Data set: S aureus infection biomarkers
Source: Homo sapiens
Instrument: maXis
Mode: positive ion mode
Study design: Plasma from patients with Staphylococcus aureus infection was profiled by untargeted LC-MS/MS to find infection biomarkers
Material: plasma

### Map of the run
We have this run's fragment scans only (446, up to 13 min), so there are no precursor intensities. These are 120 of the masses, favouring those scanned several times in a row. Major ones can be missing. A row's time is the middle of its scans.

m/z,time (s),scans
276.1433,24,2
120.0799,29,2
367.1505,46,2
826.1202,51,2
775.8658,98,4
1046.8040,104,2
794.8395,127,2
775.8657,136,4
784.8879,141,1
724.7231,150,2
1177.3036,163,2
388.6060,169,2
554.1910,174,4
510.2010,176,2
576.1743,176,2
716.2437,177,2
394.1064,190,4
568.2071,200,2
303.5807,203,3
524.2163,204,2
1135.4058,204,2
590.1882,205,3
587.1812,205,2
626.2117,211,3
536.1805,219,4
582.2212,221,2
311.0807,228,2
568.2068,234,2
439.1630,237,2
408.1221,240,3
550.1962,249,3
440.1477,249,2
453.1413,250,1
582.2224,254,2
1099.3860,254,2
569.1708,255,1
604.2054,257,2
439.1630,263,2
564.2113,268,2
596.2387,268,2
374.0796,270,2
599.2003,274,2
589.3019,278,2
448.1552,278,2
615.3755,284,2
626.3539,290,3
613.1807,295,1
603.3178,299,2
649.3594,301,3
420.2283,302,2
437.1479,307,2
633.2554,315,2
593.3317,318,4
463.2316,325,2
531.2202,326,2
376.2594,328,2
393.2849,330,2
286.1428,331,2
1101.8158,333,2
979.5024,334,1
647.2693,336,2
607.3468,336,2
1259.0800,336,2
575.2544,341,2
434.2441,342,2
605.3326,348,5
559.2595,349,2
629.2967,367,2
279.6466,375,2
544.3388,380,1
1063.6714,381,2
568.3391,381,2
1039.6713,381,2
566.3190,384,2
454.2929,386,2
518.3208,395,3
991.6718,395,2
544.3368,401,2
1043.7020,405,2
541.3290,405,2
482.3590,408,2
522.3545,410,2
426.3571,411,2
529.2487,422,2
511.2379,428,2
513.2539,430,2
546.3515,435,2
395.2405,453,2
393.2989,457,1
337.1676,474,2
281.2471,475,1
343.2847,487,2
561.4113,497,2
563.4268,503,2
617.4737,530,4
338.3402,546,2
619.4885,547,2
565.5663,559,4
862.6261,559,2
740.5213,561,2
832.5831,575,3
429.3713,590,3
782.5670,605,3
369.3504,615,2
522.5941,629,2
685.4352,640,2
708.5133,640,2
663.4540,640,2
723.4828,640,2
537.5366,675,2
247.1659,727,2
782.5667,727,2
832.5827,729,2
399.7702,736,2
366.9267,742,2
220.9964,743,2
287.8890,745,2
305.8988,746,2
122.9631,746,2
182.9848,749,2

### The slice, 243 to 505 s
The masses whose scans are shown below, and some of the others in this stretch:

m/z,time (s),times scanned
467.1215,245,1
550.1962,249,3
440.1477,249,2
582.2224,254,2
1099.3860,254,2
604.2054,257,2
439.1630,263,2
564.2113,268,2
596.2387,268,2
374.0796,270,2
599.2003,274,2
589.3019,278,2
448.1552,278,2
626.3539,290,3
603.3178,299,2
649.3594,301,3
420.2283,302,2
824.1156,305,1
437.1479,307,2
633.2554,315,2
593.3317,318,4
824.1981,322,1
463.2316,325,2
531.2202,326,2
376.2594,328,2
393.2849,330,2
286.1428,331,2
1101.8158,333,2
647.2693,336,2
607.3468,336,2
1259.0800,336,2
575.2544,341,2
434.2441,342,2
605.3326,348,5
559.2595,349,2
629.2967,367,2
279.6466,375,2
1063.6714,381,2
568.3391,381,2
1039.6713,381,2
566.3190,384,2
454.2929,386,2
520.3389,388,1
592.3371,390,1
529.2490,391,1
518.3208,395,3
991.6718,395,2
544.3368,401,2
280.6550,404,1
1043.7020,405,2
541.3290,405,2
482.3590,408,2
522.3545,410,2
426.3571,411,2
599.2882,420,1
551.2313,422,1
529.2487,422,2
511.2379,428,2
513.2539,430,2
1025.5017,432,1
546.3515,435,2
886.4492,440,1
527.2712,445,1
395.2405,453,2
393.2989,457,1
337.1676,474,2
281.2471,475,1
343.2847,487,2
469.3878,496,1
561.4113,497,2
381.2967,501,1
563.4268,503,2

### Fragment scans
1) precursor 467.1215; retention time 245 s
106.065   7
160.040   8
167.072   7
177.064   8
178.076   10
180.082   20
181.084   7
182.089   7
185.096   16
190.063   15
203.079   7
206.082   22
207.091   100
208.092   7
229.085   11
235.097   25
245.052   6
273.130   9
Tentative composition C22H20ClN6O4+. Confidence 0.61.
Possible structures for C22H19ClN6O4 [M+H]+ (probability):
  O=Cc1c(Cl)nc(C(O)CCC(=O)O)n1Cc1ccc(-c2ccccc2-c2nn[nH]n2)cc1 (in silico), p=0.17
  other, p=0.83
Annotated peaks:
  m/z 245.052 C7H10ClN6O2+
  m/z 235.097 C14H11N4+
  m/z 206.082 C14H10N2+•
  m/z 178.076 C14H10+•
  m/z 106.065 C7H8N+

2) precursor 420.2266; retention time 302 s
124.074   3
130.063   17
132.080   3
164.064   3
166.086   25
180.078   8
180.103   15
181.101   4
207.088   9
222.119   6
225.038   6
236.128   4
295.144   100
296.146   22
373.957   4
Tentative composition C25H30N3O3+. Confidence 0.61.
Annotated peaks:
  m/z 295.144 C18H19N2O2+
  m/z 166.086 C9H12NO2+

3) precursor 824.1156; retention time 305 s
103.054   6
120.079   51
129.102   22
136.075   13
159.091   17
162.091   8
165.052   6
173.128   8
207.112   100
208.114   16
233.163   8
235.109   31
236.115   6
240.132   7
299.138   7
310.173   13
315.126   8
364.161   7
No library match. No formula scored well. Small ions: 159.091 C10H11N2+, 136.075 C8H10NO+, 129.102 C6H13N2O+, 103.054 C8H7+. Often a marker: 159.091 (tryptophan immonium); isomers are possible.

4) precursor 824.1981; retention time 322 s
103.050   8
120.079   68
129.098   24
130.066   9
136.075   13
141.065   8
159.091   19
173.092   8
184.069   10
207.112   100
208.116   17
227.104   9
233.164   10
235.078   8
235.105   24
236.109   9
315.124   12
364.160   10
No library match. No formula scored well. Small ions: 159.091 C10H11N2+, 141.065 C6H9N2O2+, 136.075 C8H10NO+, 120.079 C8H10N+. Often a marker: 159.091 (tryptophan immonium), 120.079 (phenylalanine immonium); isomers are possible.

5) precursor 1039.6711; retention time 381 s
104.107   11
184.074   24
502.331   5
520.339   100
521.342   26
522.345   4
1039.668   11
Tentative composition C52H101N2O14P2+. A better scan would help confirm this. Some main peaks are unassigned, so the spectrum may be mixed.

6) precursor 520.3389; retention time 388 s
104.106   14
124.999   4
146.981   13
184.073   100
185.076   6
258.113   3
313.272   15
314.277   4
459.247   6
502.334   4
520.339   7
A weak lead: LPC 18:2, C26H50NO7P, [M+H]+. Confidence 0.54.
Annotated peaks:
  m/z 520.339 C26H51NO7P+ (precursor)
  m/z 313.272 C19H37O3+
  m/z 184.073 C5H15NO4P+
  m/z 124.999 C2H6O4P+
  m/z 104.106 C5H14NO+

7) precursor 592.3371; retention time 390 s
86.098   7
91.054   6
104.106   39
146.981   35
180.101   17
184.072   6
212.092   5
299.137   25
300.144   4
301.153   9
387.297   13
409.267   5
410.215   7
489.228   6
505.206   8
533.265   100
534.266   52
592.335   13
The ion is C30H52NNaO7P+. Confidence 0.99. Class: Glycerophospholipids.
Annotated peaks:
  m/z 592.335 C30H52NNaO7P+ (precursor)
  m/z 534.266 C27H44NaO7P+•
  m/z 387.297 C20H45NaO3P+
  m/z 301.153 C13H27NaO4P+
  m/z 299.137 C13H25NaO4P+
  m/z 180.101 C10H14NO2+
  m/z 146.981 C2H5NaO4P+
  m/z 104.106 C5H14NO+
  m/z 91.054 C7H7+

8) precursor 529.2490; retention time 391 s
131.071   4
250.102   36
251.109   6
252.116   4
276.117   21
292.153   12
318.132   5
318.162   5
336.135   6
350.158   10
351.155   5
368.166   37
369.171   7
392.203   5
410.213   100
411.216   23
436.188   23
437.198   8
Likely COC(=O)CC(O)CCn1c(-c2ccc(F)cc2)c(-c2ccccc2)c(C(=O)Nc2ccccc2)c1C(C)C (C32H33FN2O4, [M+H]+). Confidence 0.76.
Possible structures for C32H33FN2O4 [M+H]+ (probability):
  COC(=O)CC(O)CCn1c(-c2ccc(F)cc2)c(-c2ccccc2)c(C(=O)Nc2ccccc2)c1C(C)C, p=0.76
  other, p=0.24
Annotated peaks:
  m/z 368.166 C25H21FN2+•
  m/z 351.155 C22H23O4+
  m/z 336.135 C24H18NO+
  m/z 318.162 C22H21FN+
  m/z 292.153 C16H22NO4+
  m/z 276.117 C19H15FN+
  m/z 252.116 C17H15FN+
  m/z 250.102 C17H13FN+

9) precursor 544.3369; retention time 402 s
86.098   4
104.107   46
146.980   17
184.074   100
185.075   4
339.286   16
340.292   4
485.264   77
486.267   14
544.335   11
The ion is C26H52NNaO7P+. This ion alone may not settle the call.

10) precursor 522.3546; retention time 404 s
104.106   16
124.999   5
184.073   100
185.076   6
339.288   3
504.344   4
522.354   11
Fragments are those of a lysophosphatidylcholine. Mass fits LPC 18:1, C26H52NO7P, as [M+H]+. Double-bond position and branching are not determined.
Annotated peaks:
  m/z 522.354 C26H53NO7P+ (precursor)
  m/z 184.073 C5H15NO4P+
  m/z 124.999 C2H6O4P+
  m/z 104.106 C5H14NO+

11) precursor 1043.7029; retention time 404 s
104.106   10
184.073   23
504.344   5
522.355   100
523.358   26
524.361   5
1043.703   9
Elutes with scan 10, and together they fit one molecule, C26H52NO7P, as [M+H]+ there and [2M+H]+ here. The ion is then C52H105N2O14P2+.

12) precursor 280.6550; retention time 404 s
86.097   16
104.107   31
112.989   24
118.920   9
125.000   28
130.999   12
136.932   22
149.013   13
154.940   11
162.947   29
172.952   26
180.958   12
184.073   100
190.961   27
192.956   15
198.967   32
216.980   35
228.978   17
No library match. No formula scored well.

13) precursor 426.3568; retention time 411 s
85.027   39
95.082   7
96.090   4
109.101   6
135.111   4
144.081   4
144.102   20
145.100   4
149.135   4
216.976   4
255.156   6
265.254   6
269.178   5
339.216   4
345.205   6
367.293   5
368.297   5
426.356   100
The ion is C25H48NO4+.

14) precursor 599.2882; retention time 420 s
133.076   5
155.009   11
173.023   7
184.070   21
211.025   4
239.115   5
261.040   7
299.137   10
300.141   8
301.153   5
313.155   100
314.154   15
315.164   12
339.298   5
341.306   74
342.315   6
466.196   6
[M+H]+ of C34H38N4O6; a weak lead is C=CC1=C(C)C(=Cc2[nH]c(Cc3[nH]c(C=C4NC(=O)C(C)=C4C=C)c(C)c3CCC(=O)O)c(CCC(=O)OC)c2C)NC1=O or something close to it. Confidence 0.50.
Possible structures for C34H38N4O6 [M+H]+ (probability):
  C=CC1=C(C)C(=Cc2[nH]c(Cc3[nH]c(C=C4NC(=O)C(C)=C4C=C)c(C)c3CCC(=O)O)c(CCC(=O)OC)c2C)NC1=O, p=0.17
  C=CC1=C(C)C(=O)NC1=Cc1[nH]c(C(C)c2[nH]c(C=C3NC(=O)C(C)=C3C=C)c(C)c2CCC(=O)O)c(CCC(=O)O)c1C, p=0.10
  C=CC1=C(C)C(=Cc2[nH]c(Cc3[nH]c(C=C4NC(=O)C(C)=C4C=C)c(C)c3CCC(=O)OC)c(CCC(=O)O)c2C)NC1=O, p=0.08
  C=CC1=C(C)C(=O)NC1=Cc1[nH]c(Cc2[nH]c(C=C3NC(=O)C(C)=C3C=C)c(C)c2CCC(=O)OC)c(CCC(=O)O)c1C, p=0.05
  other, p=0.60
Annotated peaks:
  m/z 466.196 C25H28N3O6+
  m/z 315.164 C13H23N4O5+
  m/z 313.155 C18H21N2O3+
  m/z 301.153 C17H21N2O3+
  m/z 299.137 C17H19N2O3+
  m/z 184.070 C7H10N3O3+
  m/z 133.076 C8H9N2+

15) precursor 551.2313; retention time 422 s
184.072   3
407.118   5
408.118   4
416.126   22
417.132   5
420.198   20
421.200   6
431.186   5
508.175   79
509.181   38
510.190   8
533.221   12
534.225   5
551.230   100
Likely formula C32H33FN2O4 ([M+Na]+, ion C32H33FN2NaO4+). This ion alone may not settle the call. Confidence 0.84.
Annotated peaks:
  m/z 551.230 C32H33FN2NaO4+ (precursor)
  m/z 533.221 C32H31FN2NaO3+ (loss of H2O)
  m/z 508.175 C29H26FN2NaO4+•
  m/z 431.186 C28H25FN2Na+
  m/z 408.118 C24H19NNaO4+

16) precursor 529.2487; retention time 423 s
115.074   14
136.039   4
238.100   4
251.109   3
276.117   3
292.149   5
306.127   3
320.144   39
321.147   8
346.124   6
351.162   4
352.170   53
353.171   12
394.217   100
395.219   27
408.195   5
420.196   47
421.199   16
Comes out with scan 15, and the two masses fit one molecule, C32H33FN2O4, as [M+Na]+ there and [M+H]+ here. That would make the ion C32H34FN2O4+.
Possible structures for C32H33FN2O4 [M+H]+ (probability):
  COC(=O)CCCCn1c(-c2ccc(F)cc2)c(-c2ccccc2)c(C(=O)Nc2ccc(O)cc2)c1C(C)C (in silico), p=0.11
  COC(=O)CCCCn1c(-c2ccc(F)cc2)c(-c2ccccc2)c(C(=O)Nc2ccccc2O)c1C(C)C (in silico), p=0.04
  other, p=0.85
Annotated peaks:
  m/z 420.196 C26H27FNO3+
  m/z 352.170 C22H23FNO2+
  m/z 346.124 C22H17FNO2+
  m/z 320.144 C21H19FNO+
  m/z 292.149 C20H19FN+
  m/z 238.100 C16H13FN+
  m/z 115.074 C6H11O2+

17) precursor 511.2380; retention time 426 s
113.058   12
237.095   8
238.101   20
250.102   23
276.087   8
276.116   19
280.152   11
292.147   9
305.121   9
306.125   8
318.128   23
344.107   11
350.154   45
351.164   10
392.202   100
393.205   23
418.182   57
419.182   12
Tentative composition C32H32FN2O3+. A better scan would help confirm this. Confidence 0.77.
Possible structures (probability):
  COC(=O)CC(O)CCn1c(-c2ccc(F)cc2)c(-c2ccccc2)c(C(=O)Nc2ccccc2)c1C(C)C as [M+H-H2O]+, p=0.28
  CC(C)c1c(C(=O)Nc2ccccc2)c(-c2ccccc2)c(-c2ccc(F)cc2)n1CCC1CCC(=O)O1 as [M+H]+, p=0.09
  other, p=0.63
Annotated peaks:
  m/z 418.182 C29H23FN2+•
  m/z 392.202 C25H27FNO2+
  m/z 350.154 C22H21FNO2+
  m/z 344.107 C22H15FNO2+
  m/z 318.128 C21H17FNO+
  m/z 306.125 C23H16N+
  m/z 292.147 C20H19FN+
  m/z 276.116 C19H15FN+
  m/z 250.102 C17H13FN+
  m/z 238.101 C16H13FN+
  m/z 113.058 C6H9O2+

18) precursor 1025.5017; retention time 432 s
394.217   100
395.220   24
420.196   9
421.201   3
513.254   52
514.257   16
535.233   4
Likely formula C32H33FN2O3 ([2M+H]+, ion C64H67F2N4O6+). This ion alone may not settle the call. Confidence 0.86.

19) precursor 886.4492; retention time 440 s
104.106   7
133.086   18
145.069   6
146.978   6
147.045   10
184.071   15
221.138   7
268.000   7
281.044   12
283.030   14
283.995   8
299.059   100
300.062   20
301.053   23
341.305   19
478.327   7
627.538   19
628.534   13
Likely siloxane background ion. Confidence 0.95.

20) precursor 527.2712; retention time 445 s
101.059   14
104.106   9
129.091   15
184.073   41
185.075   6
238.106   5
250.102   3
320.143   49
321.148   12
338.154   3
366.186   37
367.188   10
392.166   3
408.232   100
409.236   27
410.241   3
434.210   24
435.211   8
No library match. No formula scored well. Small ions: 129.091 C7H13O2+, 104.106 C5H14NO+.

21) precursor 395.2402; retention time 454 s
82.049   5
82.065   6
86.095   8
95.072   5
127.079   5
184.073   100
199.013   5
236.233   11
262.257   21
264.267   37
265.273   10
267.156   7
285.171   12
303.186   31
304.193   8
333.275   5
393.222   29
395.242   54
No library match. No formula scored well. Small ions: 86.095 C5H12N+, 82.065 C5H8N+.

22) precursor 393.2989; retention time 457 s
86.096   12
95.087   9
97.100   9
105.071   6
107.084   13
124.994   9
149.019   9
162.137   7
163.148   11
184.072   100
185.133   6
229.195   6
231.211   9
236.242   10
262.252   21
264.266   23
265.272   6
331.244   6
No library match. No formula scored well. Small ions: 163.148 C12H19+, 107.084 C8H11+, 97.100 C7H13+, 86.096 C5H12N+.

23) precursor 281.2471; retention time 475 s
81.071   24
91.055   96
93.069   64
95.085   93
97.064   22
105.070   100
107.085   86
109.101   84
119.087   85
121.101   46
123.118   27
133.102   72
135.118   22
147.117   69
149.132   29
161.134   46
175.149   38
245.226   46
A weak lead: FA 18:2, C18H32O2, [M+H]+. Confidence 0.56.
Annotated peaks:
  m/z 245.226 C18H29+ (loss of 2 H2O)
  m/z 149.132 C11H17+
  m/z 147.117 C11H15+
  m/z 121.101 C9H13+
  m/z 109.101 C8H13+
  m/z 107.085 C8H11+
  m/z 105.070 C8H9+
  m/z 97.064 C6H9O+
  m/z 95.085 C7H11+
  m/z 93.069 C7H9+

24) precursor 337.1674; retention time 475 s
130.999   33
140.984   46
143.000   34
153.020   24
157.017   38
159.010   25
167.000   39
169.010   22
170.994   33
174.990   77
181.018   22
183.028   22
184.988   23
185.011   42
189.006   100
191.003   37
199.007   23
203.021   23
Likely metal adduct ion. Confidence 0.71.

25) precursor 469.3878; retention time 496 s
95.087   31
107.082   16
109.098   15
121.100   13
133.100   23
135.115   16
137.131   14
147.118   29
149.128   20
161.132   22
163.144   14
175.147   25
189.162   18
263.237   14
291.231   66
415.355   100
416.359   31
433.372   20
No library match. No formula scored well. Mass differences fit 3 H2O to 415.355. Small ions: 161.132 C12H17+, 137.131 C10H17+, 133.100 C10H13+, 121.100 C9H13+.

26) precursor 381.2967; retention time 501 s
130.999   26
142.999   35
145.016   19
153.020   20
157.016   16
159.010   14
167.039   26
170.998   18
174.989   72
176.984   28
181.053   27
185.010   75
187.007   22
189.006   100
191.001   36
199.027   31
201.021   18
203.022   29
Tentative composition C21H42NaO4+. This ion alone may not settle the call. Some main peaks are unassigned, so the spectrum may be mixed.

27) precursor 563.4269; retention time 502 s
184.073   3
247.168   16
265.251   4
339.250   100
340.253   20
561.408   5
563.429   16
Tentative composition C32H60NaO6+. Confidence 0.59.
Annotated peaks:
  m/z 563.429 C32H60NaO6+ (precursor)
  m/z 265.251 C18H33O+
  m/z 247.168 C16H23O2+

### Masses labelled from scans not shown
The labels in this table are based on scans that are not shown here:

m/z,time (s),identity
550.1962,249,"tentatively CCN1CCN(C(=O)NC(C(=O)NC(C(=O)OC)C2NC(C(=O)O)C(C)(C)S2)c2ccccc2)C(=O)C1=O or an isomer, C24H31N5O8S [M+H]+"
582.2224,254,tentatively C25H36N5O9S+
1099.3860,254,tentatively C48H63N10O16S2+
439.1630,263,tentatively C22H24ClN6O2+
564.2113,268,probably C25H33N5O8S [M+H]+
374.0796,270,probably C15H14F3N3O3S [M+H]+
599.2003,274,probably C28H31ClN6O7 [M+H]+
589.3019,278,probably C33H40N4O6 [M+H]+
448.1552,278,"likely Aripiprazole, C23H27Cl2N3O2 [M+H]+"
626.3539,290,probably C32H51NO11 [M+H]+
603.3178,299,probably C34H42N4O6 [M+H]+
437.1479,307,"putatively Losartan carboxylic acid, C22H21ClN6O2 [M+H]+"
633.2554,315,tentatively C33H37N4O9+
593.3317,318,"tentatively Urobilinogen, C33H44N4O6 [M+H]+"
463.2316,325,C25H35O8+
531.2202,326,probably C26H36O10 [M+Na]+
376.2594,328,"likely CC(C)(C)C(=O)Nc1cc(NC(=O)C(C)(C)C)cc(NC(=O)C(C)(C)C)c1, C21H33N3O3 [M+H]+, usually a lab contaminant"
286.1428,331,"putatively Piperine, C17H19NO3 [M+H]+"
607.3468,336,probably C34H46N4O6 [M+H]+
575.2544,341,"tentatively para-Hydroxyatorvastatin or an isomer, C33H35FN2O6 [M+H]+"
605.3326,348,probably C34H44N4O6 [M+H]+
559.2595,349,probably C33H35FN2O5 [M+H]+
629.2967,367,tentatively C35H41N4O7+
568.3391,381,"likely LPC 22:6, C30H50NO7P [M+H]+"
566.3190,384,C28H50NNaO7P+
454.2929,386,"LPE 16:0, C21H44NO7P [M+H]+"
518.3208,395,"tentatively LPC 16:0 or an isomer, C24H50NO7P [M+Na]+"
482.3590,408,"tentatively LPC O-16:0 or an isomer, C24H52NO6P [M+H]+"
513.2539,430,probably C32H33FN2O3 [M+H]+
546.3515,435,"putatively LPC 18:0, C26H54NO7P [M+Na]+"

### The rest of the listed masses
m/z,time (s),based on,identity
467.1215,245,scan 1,tentatively C22H20ClN6O4+
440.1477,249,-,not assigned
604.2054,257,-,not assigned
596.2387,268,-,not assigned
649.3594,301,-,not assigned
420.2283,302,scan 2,tentatively C25H30N3O3+
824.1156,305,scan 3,not assigned
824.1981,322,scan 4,not assigned
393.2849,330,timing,"probably [M+NH4]+ of the molecule that gives 376.2594 (C21H33N3O3), usually a lab contaminant"
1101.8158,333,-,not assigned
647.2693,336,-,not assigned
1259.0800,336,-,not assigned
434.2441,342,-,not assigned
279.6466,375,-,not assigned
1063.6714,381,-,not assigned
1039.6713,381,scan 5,tentatively C52H101N2O14P2+ (the spectrum may be mixed)
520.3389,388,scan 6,"tentatively LPC 18:2, C26H50NO7P [M+H]+"
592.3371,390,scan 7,C30H52NNaO7P+
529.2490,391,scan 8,"likely COC(=O)CC(O)CCn1c(-c2ccc(F)cc2)c(-c2ccccc2)c(C(=O)Nc2ccccc2)c1C(C)C, C32H33FN2O4 [M+H]+"
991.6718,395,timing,probably [2M+H]+ of the molecule that gives 518.3208 (tentatively LPC 16:0 or an isomer)
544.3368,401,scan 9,probably C26H52NNaO7P+
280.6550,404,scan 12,not assigned
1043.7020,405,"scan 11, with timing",probably [2M+H]+ of the molecule that gives 522.3545 (LPC 18:1)
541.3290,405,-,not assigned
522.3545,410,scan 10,"LPC 18:1, C26H52NO7P [M+H]+"
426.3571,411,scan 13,probably C25H48NO4+
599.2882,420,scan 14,"tentatively C=CC1=C(C)C(=Cc2[nH]c(Cc3[nH]c(C=C4NC(=O)C(C)=C4C=C)c(C)c3CCC(=O)O)c(CCC(=O)OC)c2C)NC1=O or an isomer, C34H38N4O6 [M+H]+"
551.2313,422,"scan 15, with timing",probably [M+Na]+ of the molecule that gives 529.2487 (C32H33FN2O4)
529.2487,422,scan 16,probably C32H33FN2O4 [M+H]+
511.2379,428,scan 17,tentatively C32H32FN2O3+
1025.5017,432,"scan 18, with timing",probably [2M+H]+ of the molecule that gives 513.2539 (C32H33FN2O3)
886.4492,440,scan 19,probably a siloxane background ion
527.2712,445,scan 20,not assigned
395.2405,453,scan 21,not assigned
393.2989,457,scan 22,not assigned
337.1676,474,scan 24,probably a metal adduct ion
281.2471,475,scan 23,"tentatively FA 18:2, C18H32O2 [M+H]+"
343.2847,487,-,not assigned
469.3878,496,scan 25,not assigned
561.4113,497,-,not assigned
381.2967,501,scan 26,tentatively C21H42NaO4+ (the spectrum may be mixed)
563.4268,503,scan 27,tentatively C32H60NaO6+

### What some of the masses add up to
- At 328 s, 2 masses probably come from one molecule, likely CC(C)(C)C(=O)Nc1cc(NC(=O)C(C)(C)C)cc(NC(=O)C(C)(C)C)c1 (C21H33N3O3), usually a lab contaminant: 376.2594 [M+H]+ and 393.2849 [M+NH4]+.
- At 395 s, 2 masses probably come from one molecule, tentatively LPC 16:0 or an isomer (C24H50NO7P): 518.3208 [M+Na]+ and 991.6718 [2M+H]+.
- At 410 s, 2 masses probably come from one molecule, LPC 18:1 (C26H52NO7P): 522.3545 [M+H]+ and 1043.7020 [2M+H]+.
- At 422 s, 2 masses probably come from one molecule, C32H33FN2O4: 529.2487 [M+H]+ and 551.2313 [M+Na]+.
- At 430 s, 2 masses probably come from one molecule, C32H33FN2O3: 513.2539 [M+H]+ and 1025.5017 [2M+H]+.